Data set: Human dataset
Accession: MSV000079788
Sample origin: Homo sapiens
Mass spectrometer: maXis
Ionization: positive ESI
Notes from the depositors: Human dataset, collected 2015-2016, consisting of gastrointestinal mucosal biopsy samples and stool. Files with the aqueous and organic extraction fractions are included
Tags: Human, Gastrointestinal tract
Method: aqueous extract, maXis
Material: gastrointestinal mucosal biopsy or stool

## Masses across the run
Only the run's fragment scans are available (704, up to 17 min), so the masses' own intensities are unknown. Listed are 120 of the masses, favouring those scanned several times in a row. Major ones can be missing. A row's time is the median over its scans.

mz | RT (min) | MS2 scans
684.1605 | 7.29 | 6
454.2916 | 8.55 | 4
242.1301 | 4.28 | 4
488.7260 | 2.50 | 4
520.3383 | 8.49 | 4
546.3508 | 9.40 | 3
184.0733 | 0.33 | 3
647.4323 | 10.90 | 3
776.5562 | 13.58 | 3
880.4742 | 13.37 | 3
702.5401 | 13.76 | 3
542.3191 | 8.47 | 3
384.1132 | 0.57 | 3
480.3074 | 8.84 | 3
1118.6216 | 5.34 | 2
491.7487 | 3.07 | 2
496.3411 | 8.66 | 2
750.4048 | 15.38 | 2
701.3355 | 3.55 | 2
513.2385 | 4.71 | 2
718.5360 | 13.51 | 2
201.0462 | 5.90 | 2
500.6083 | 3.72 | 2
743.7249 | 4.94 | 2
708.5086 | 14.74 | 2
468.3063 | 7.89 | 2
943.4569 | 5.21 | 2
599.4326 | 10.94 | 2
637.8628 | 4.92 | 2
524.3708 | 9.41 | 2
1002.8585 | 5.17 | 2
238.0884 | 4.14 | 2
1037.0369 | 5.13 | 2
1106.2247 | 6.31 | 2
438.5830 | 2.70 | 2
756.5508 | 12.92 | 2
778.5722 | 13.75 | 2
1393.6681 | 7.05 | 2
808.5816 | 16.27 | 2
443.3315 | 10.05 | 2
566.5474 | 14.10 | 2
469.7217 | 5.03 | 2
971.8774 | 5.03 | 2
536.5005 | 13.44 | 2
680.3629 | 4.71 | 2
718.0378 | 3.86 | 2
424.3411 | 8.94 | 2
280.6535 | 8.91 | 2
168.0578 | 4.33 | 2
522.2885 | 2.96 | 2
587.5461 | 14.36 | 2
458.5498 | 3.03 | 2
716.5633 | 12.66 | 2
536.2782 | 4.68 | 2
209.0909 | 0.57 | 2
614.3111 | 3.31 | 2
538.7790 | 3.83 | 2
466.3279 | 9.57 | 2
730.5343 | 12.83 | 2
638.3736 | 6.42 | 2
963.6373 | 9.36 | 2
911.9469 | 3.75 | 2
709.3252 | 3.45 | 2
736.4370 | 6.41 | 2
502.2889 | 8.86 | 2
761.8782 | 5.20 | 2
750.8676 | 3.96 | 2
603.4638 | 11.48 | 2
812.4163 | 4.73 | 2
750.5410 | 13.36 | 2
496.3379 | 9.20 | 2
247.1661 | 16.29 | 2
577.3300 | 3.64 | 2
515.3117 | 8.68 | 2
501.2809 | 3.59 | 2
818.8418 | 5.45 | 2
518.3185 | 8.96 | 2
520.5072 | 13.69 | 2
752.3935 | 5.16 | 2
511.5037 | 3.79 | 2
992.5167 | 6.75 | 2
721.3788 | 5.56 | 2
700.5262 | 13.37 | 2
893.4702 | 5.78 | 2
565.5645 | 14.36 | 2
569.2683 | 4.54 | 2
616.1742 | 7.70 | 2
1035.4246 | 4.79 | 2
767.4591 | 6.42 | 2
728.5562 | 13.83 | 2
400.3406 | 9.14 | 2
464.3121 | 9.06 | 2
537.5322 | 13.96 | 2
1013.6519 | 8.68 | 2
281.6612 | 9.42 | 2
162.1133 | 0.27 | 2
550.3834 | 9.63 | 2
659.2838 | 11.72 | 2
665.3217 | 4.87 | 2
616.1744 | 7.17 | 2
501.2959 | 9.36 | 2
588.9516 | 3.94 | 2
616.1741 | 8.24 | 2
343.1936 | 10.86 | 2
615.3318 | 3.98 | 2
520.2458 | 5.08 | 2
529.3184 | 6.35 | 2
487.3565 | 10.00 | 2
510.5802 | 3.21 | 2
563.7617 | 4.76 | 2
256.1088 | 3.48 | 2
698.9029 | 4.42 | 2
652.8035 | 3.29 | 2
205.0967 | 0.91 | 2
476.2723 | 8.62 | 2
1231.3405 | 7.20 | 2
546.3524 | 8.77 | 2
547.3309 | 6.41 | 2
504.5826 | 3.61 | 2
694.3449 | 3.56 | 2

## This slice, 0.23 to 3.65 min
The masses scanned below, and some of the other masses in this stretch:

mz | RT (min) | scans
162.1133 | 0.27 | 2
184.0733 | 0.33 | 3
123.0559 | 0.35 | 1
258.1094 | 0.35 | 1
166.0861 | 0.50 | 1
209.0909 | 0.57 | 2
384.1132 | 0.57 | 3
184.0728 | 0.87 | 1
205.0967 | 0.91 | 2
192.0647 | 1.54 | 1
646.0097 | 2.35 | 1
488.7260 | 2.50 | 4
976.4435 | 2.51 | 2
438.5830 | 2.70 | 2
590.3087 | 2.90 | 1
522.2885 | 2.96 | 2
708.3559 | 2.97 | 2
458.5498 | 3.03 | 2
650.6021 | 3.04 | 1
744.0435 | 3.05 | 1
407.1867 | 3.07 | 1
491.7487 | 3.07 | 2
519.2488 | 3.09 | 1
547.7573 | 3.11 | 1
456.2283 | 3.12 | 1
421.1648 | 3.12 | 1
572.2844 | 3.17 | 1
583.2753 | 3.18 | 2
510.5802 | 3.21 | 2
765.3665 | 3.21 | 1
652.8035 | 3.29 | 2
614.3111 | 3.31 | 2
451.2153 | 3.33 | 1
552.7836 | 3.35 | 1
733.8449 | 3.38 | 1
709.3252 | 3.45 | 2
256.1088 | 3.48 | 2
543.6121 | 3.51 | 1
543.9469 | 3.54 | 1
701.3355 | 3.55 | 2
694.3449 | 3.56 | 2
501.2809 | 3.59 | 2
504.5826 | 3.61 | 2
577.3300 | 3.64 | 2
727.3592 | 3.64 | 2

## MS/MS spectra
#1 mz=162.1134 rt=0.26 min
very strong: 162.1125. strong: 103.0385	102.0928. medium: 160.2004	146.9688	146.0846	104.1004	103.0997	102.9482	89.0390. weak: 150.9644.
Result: Best ion formula, uncertain: C7H16NO3+.
Peak assignments:
- 162.1125: C7H16NO3+ (precursor)
- 103.0385: C4H7O3+
- 102.0928: C5H12NO+

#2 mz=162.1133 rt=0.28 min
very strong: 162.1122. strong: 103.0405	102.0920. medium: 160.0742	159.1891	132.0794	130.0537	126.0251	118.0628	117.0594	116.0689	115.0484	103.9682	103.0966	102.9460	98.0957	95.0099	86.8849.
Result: Best ion formula, uncertain: C7H16NO3+.
Peak assignments:
- 162.1122: C7H16NO3+ (precursor)
- 103.0405: C4H7O3+
- 102.0920: C5H12NO+
- 98.0957: C6H12N+

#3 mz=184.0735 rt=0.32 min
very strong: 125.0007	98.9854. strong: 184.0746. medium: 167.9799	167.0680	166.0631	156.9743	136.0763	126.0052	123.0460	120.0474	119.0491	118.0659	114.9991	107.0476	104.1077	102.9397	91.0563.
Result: Composition C5H15NO4P+; not identified further. This scan alone may not settle the call.
Peak assignments:
- 184.0746: C5H15NO4P+ (precursor)
- 166.0631: C5H13NO3P+
- 125.0007: C2H6O4P+
- 104.1077: C5H14NO+
- 98.9854: H4O4P+

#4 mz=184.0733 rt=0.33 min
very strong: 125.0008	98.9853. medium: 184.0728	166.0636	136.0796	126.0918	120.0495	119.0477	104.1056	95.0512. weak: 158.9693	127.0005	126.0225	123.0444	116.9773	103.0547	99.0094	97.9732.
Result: Composition C5H15NO4P+; not identified further. Possibly formed in the source.
Peak assignments:
- 184.0728: C5H15NO4P+ (precursor)
- 166.0636: C5H13NO3P+
- 125.0008: C2H6O4P+
- 98.9853: H4O4P+

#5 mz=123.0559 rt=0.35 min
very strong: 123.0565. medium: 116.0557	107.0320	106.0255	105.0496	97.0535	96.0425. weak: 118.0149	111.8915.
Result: Composition C6H7N2O+; not identified further. This scan alone may not settle the call.

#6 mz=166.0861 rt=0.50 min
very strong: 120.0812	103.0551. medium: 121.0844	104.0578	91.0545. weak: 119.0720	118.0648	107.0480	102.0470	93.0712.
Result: [M+H]+ of C9H11NO2; best candidate, uncertain: Phenylalanine, NC(Cc1ccccc1)C(=O)O.
Possible structures for C9H11NO2 [M+H]+ (probability):
- Phenylalanine, NC(Cc1ccccc1)C(=O)O 0.67
- none of these 0.33
Peak assignments:
- 120.0812: C8H10N+
- 103.0551: C8H7+
- 91.0545: C7H7+

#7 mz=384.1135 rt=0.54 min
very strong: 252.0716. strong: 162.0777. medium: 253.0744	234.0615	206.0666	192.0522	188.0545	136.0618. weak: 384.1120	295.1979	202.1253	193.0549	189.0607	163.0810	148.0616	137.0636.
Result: C14H17N5O8, seen as [M+H]+. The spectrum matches S-N6-succinyladenosine, O=C(O)CC(Nc1ncnc2c1ncn2C1OC(CO)C(O)C1O)C(=O)O (MSI level 2).

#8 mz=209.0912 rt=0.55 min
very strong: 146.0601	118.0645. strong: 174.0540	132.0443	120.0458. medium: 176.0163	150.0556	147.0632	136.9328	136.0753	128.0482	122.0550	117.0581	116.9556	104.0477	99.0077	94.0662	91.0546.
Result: Tentative: Kynurenine (C10H12N2O3, [M+H]+), Nc1ccccc1C(=O)CC(N)C(=O)O, or a close isomer.
Peak assignments:
- 174.0540: C10H8NO2+
- 146.0601: C9H8NO+
- 136.0753: C8H10NO+
- 132.0443: C8H6NO+
- 120.0458: C7H6NO+
- 118.0645: C8H8N+
- 99.0077: C4H3O3+
- 94.0662: C6H8N+
- 91.0546: C7H7+

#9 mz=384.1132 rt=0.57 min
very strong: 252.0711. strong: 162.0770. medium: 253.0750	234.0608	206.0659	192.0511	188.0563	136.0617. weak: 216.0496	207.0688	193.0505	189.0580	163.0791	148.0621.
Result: Level 2: S-N6-succinyladenosine | C14H17N5O8 | [M+H]+ | C1(n2cnc3c(NC(CC(=O)O)C(=O)O)ncnc32)OC(CO)C(O)C1O.
Peak assignments:
- 216.0496: C8H10NO6+
- 148.0621: C6H6N5+

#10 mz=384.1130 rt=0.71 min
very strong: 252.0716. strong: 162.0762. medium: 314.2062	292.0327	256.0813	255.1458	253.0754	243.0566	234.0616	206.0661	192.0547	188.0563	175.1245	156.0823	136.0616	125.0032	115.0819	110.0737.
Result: Likely S-N6-succinyladenosine, O=C(O)CC(Nc1ncnc2c1ncn2C1OC(CO)C(O)C1O)C(=O)O (C14H17N5O8, [M+H]+).
Possible structures for C14H17N5O8 [M+H]+ (probability):
- S-N6-succinyladenosine, O=C(O)CC(Nc1ncnc2c1ncn2C1OC(CO)C(O)C1O)C(=O)O 0.78
- none of these 0.22
Peak assignments:
- 243.0566: C4H11N4O8+
- 175.1245: C11H15N2+
- 162.0762: C6H12NO4+
- 156.0823: C11H10N+

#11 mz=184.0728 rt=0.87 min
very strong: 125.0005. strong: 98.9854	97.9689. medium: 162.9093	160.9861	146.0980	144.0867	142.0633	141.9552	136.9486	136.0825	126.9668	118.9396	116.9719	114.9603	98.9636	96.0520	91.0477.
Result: Best ion formula, uncertain: C5H15NO4P+.

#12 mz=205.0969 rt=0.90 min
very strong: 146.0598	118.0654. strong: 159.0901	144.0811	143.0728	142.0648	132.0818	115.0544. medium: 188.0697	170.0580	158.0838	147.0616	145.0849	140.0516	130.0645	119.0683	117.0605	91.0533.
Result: [M+H]+ of Tryptophan (C11H12N2O2); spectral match. C(=O)(O)C(N)Cc1c[nH]c2ccccc12.
Peak assignments:
- 188.0697: C11H10NO2+
- 146.0598: C9H8NO+
- 144.0811: C10H10N+
- 142.0648: C10H8N+
- 132.0818: C9H10N+ (*Cc1c[nH]c2ccccc12)
- 130.0645: C9H8N+ indolylmethyl (quinolinium)
- 118.0654: C8H8N+ (*c1c[nH]c2ccccc12)
- 115.0544: C9H7+
- 91.0533: C7H7+

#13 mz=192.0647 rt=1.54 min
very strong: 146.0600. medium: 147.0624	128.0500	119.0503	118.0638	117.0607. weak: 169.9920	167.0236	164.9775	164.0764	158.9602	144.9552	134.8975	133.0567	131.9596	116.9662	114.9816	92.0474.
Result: Ion C10H10NO3+, likely [M+H]+ of C10H9NO3; structure open. This scan alone may not settle the call.
Possible structures for C10H9NO3 [M+H]+ (probability):
- 5-hydroxyindole-3-acetic acid, O=C(O)Cc1c[nH]c2ccc(O)cc12 0.10
- none of these 0.90
Peak assignments:
- 146.0600: C9H8NO+
- 128.0500: C9H6N+
- 119.0503: C8H7O+

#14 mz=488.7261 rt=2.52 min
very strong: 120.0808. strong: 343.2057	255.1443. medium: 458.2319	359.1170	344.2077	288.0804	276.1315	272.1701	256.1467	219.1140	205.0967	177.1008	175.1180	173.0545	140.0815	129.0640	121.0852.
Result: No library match. Formula: undetermined. Fragments with one fitting formula: 173.0545 C6H9N2O4+, 120.0808 C8H10N+.

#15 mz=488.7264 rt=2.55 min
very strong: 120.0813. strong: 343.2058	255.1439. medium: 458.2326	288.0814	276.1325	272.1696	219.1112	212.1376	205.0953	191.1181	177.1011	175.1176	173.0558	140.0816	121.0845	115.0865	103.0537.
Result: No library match. Formula: undetermined. Fragments with one fitting formula: 120.0813 C8H10N+, 115.0865 C5H11N2O+.

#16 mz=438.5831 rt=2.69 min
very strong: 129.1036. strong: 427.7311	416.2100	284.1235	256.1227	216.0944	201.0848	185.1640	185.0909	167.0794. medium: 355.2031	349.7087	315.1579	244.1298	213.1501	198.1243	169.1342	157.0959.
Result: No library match. Formula: undetermined. Fragments with one fitting formula: 129.1036 C6H13N2O+.

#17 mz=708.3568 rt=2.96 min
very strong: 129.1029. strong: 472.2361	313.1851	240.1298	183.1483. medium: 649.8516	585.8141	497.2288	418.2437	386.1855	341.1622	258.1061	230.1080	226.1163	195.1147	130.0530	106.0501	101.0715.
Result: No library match. Formula: undetermined. Fragments with one fitting formula: 106.0501 C3H8NO3+, 101.0715 C4H9N2O+.

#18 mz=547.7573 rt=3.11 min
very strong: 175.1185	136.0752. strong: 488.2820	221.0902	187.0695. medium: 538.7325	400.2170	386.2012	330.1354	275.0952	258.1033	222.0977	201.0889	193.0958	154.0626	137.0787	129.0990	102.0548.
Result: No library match. Formula: undetermined. Fragments with one fitting formula: 102.0548 C4H8NO2+.

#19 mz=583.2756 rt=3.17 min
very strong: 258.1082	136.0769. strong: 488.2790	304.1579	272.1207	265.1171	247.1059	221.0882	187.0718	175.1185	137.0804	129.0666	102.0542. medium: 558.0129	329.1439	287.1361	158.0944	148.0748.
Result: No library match. Formula: undetermined. Fragments with one fitting formula: 136.0769 C8H10NO+, 102.0542 C4H8NO2+.

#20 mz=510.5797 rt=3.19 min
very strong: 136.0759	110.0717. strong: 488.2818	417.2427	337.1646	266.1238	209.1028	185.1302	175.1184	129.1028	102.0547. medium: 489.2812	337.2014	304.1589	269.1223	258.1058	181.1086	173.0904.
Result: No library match. Formula: undetermined. Fragments with one fitting formula: 102.0547 C4H8NO2+.

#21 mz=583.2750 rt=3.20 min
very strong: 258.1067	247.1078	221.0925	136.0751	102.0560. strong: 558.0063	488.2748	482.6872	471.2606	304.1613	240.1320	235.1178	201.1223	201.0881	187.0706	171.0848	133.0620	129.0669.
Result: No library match. Formula: undetermined. Fragments with one fitting formula: 102.0560 C4H8NO2+.

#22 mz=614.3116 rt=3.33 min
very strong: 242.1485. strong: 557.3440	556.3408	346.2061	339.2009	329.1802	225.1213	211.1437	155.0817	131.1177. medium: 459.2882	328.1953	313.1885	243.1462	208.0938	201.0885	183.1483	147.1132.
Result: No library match. Formula: undetermined.

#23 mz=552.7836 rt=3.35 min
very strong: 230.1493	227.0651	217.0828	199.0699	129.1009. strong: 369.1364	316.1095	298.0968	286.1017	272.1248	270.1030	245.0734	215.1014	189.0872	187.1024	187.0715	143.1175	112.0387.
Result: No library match. Formula: undetermined.

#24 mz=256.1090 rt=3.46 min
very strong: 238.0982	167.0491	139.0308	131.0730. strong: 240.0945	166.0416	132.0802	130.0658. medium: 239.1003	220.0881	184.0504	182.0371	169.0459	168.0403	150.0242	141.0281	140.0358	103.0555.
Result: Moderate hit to Radafaxine, CC1NC(C)(C)COC1(O)c1cccc(Cl)c1; C13H18ClNO2 as [M+H]+. The formula is firmer than the structure.
Peak assignments:
- 238.0982: C13H17ClNO+
- 220.0881: C13H15ClN+
- 182.0371: C9H9ClNO+
- 166.0416: C9H9ClN+
- 139.0308: C8H8Cl+
- 132.0802: C9H10N+
- 130.0658: C9H8N+
- 103.0555: C8H7+

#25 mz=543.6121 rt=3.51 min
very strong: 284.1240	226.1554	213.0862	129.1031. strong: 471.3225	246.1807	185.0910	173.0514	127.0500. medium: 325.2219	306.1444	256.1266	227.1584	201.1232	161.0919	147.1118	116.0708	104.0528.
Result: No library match. Formula: undetermined. Fragments with one fitting formula: 147.1118 C6H15N2O2+, 116.0708 C5H10NO2+.

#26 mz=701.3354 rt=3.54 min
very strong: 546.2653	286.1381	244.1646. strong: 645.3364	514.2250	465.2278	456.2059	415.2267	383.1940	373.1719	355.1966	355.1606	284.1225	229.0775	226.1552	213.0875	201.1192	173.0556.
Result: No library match. Tentative formulas, best first: C41H47F2N2O6+ 0.84. Top candidate: [M+H]+ of C41H46F2N2O6. Under C41H47F2N2O6+: peaks explained: 514.2250 C31H32NO6+, 355.1966 C22H25F2N2+, 201.1192 C10H15F2N2+, 173.0556 C6H9N2O4+.

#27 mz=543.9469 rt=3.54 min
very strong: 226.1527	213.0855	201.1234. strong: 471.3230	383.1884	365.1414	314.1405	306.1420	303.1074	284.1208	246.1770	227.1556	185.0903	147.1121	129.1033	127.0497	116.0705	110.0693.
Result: Best ion formula, uncertain: C22H16Br2N3O4+. This scan alone may not settle the call. Much of the strong signal is not assigned to this ion.

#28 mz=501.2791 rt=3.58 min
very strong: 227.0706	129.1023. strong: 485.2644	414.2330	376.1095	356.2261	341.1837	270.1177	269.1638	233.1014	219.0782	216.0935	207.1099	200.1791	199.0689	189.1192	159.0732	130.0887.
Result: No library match. Formula: undetermined.

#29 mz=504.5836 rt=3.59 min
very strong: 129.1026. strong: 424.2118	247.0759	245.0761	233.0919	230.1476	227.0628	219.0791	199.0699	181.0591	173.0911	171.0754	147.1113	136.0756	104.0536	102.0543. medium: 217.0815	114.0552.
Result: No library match. Formula: undetermined. Fragments with one fitting formula: 114.0552 C5H8NO2+, 102.0543 C4H8NO2+.

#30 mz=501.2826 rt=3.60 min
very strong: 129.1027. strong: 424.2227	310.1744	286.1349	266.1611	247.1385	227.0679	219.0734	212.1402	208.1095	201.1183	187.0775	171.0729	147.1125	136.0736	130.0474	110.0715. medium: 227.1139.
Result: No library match. Formula: undetermined. Fragments with one fitting formula: 147.1125 C6H15N2O2+.

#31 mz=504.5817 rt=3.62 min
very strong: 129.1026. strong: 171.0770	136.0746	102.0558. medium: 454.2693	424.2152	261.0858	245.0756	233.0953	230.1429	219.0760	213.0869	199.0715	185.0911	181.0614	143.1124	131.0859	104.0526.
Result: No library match. Formula: undetermined. Fragments with one fitting formula: 131.0859 C10H11+, 102.0558 C4H8NO2+.

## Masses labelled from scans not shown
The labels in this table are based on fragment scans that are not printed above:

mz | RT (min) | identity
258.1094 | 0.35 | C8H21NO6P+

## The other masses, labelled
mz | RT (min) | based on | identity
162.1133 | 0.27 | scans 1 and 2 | tentatively C7H16NO3+
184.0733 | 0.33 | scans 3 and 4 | probably C5H15NO4P+
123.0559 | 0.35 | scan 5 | probably C6H7N2O+
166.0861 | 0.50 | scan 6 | tentatively Phenylalanine, C9H11NO2 [M+H]+
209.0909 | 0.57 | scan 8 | tentatively Kynurenine or an isomer, C10H12N2O3 [M+H]+
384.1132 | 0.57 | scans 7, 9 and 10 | putatively S-N6-succinyladenosine, C14H17N5O8 [M+H]+
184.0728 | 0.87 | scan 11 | tentatively C5H15NO4P+
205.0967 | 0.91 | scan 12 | putatively Tryptophan, C11H12N2O2 [M+H]+
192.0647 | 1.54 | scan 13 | probably C10H9NO3 [M+H]+
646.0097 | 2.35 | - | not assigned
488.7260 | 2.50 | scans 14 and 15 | not assigned
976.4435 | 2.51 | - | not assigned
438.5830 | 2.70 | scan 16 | not assigned
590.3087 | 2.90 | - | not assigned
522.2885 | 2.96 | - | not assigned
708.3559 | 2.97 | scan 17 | not assigned
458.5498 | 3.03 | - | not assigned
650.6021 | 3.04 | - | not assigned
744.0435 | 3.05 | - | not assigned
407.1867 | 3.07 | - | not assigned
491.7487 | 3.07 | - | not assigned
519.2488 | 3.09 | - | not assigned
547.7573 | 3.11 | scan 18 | not assigned
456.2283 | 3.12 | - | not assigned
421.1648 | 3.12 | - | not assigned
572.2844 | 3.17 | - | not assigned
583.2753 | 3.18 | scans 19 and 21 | not assigned
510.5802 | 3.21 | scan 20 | not assigned
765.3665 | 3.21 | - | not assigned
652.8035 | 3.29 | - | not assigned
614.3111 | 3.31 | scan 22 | not assigned
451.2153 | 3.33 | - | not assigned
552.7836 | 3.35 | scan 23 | not assigned
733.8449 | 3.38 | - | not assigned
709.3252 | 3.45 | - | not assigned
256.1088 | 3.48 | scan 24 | tentatively Radafaxine or an isomer, C13H18ClNO2 [M+H]+
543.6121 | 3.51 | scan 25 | not assigned
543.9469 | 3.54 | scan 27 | tentatively C22H16Br2N3O4+ (the spectrum may be mixed)
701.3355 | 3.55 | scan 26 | not assigned
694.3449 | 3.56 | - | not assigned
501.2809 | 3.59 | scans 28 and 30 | not assigned
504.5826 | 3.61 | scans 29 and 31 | not assigned
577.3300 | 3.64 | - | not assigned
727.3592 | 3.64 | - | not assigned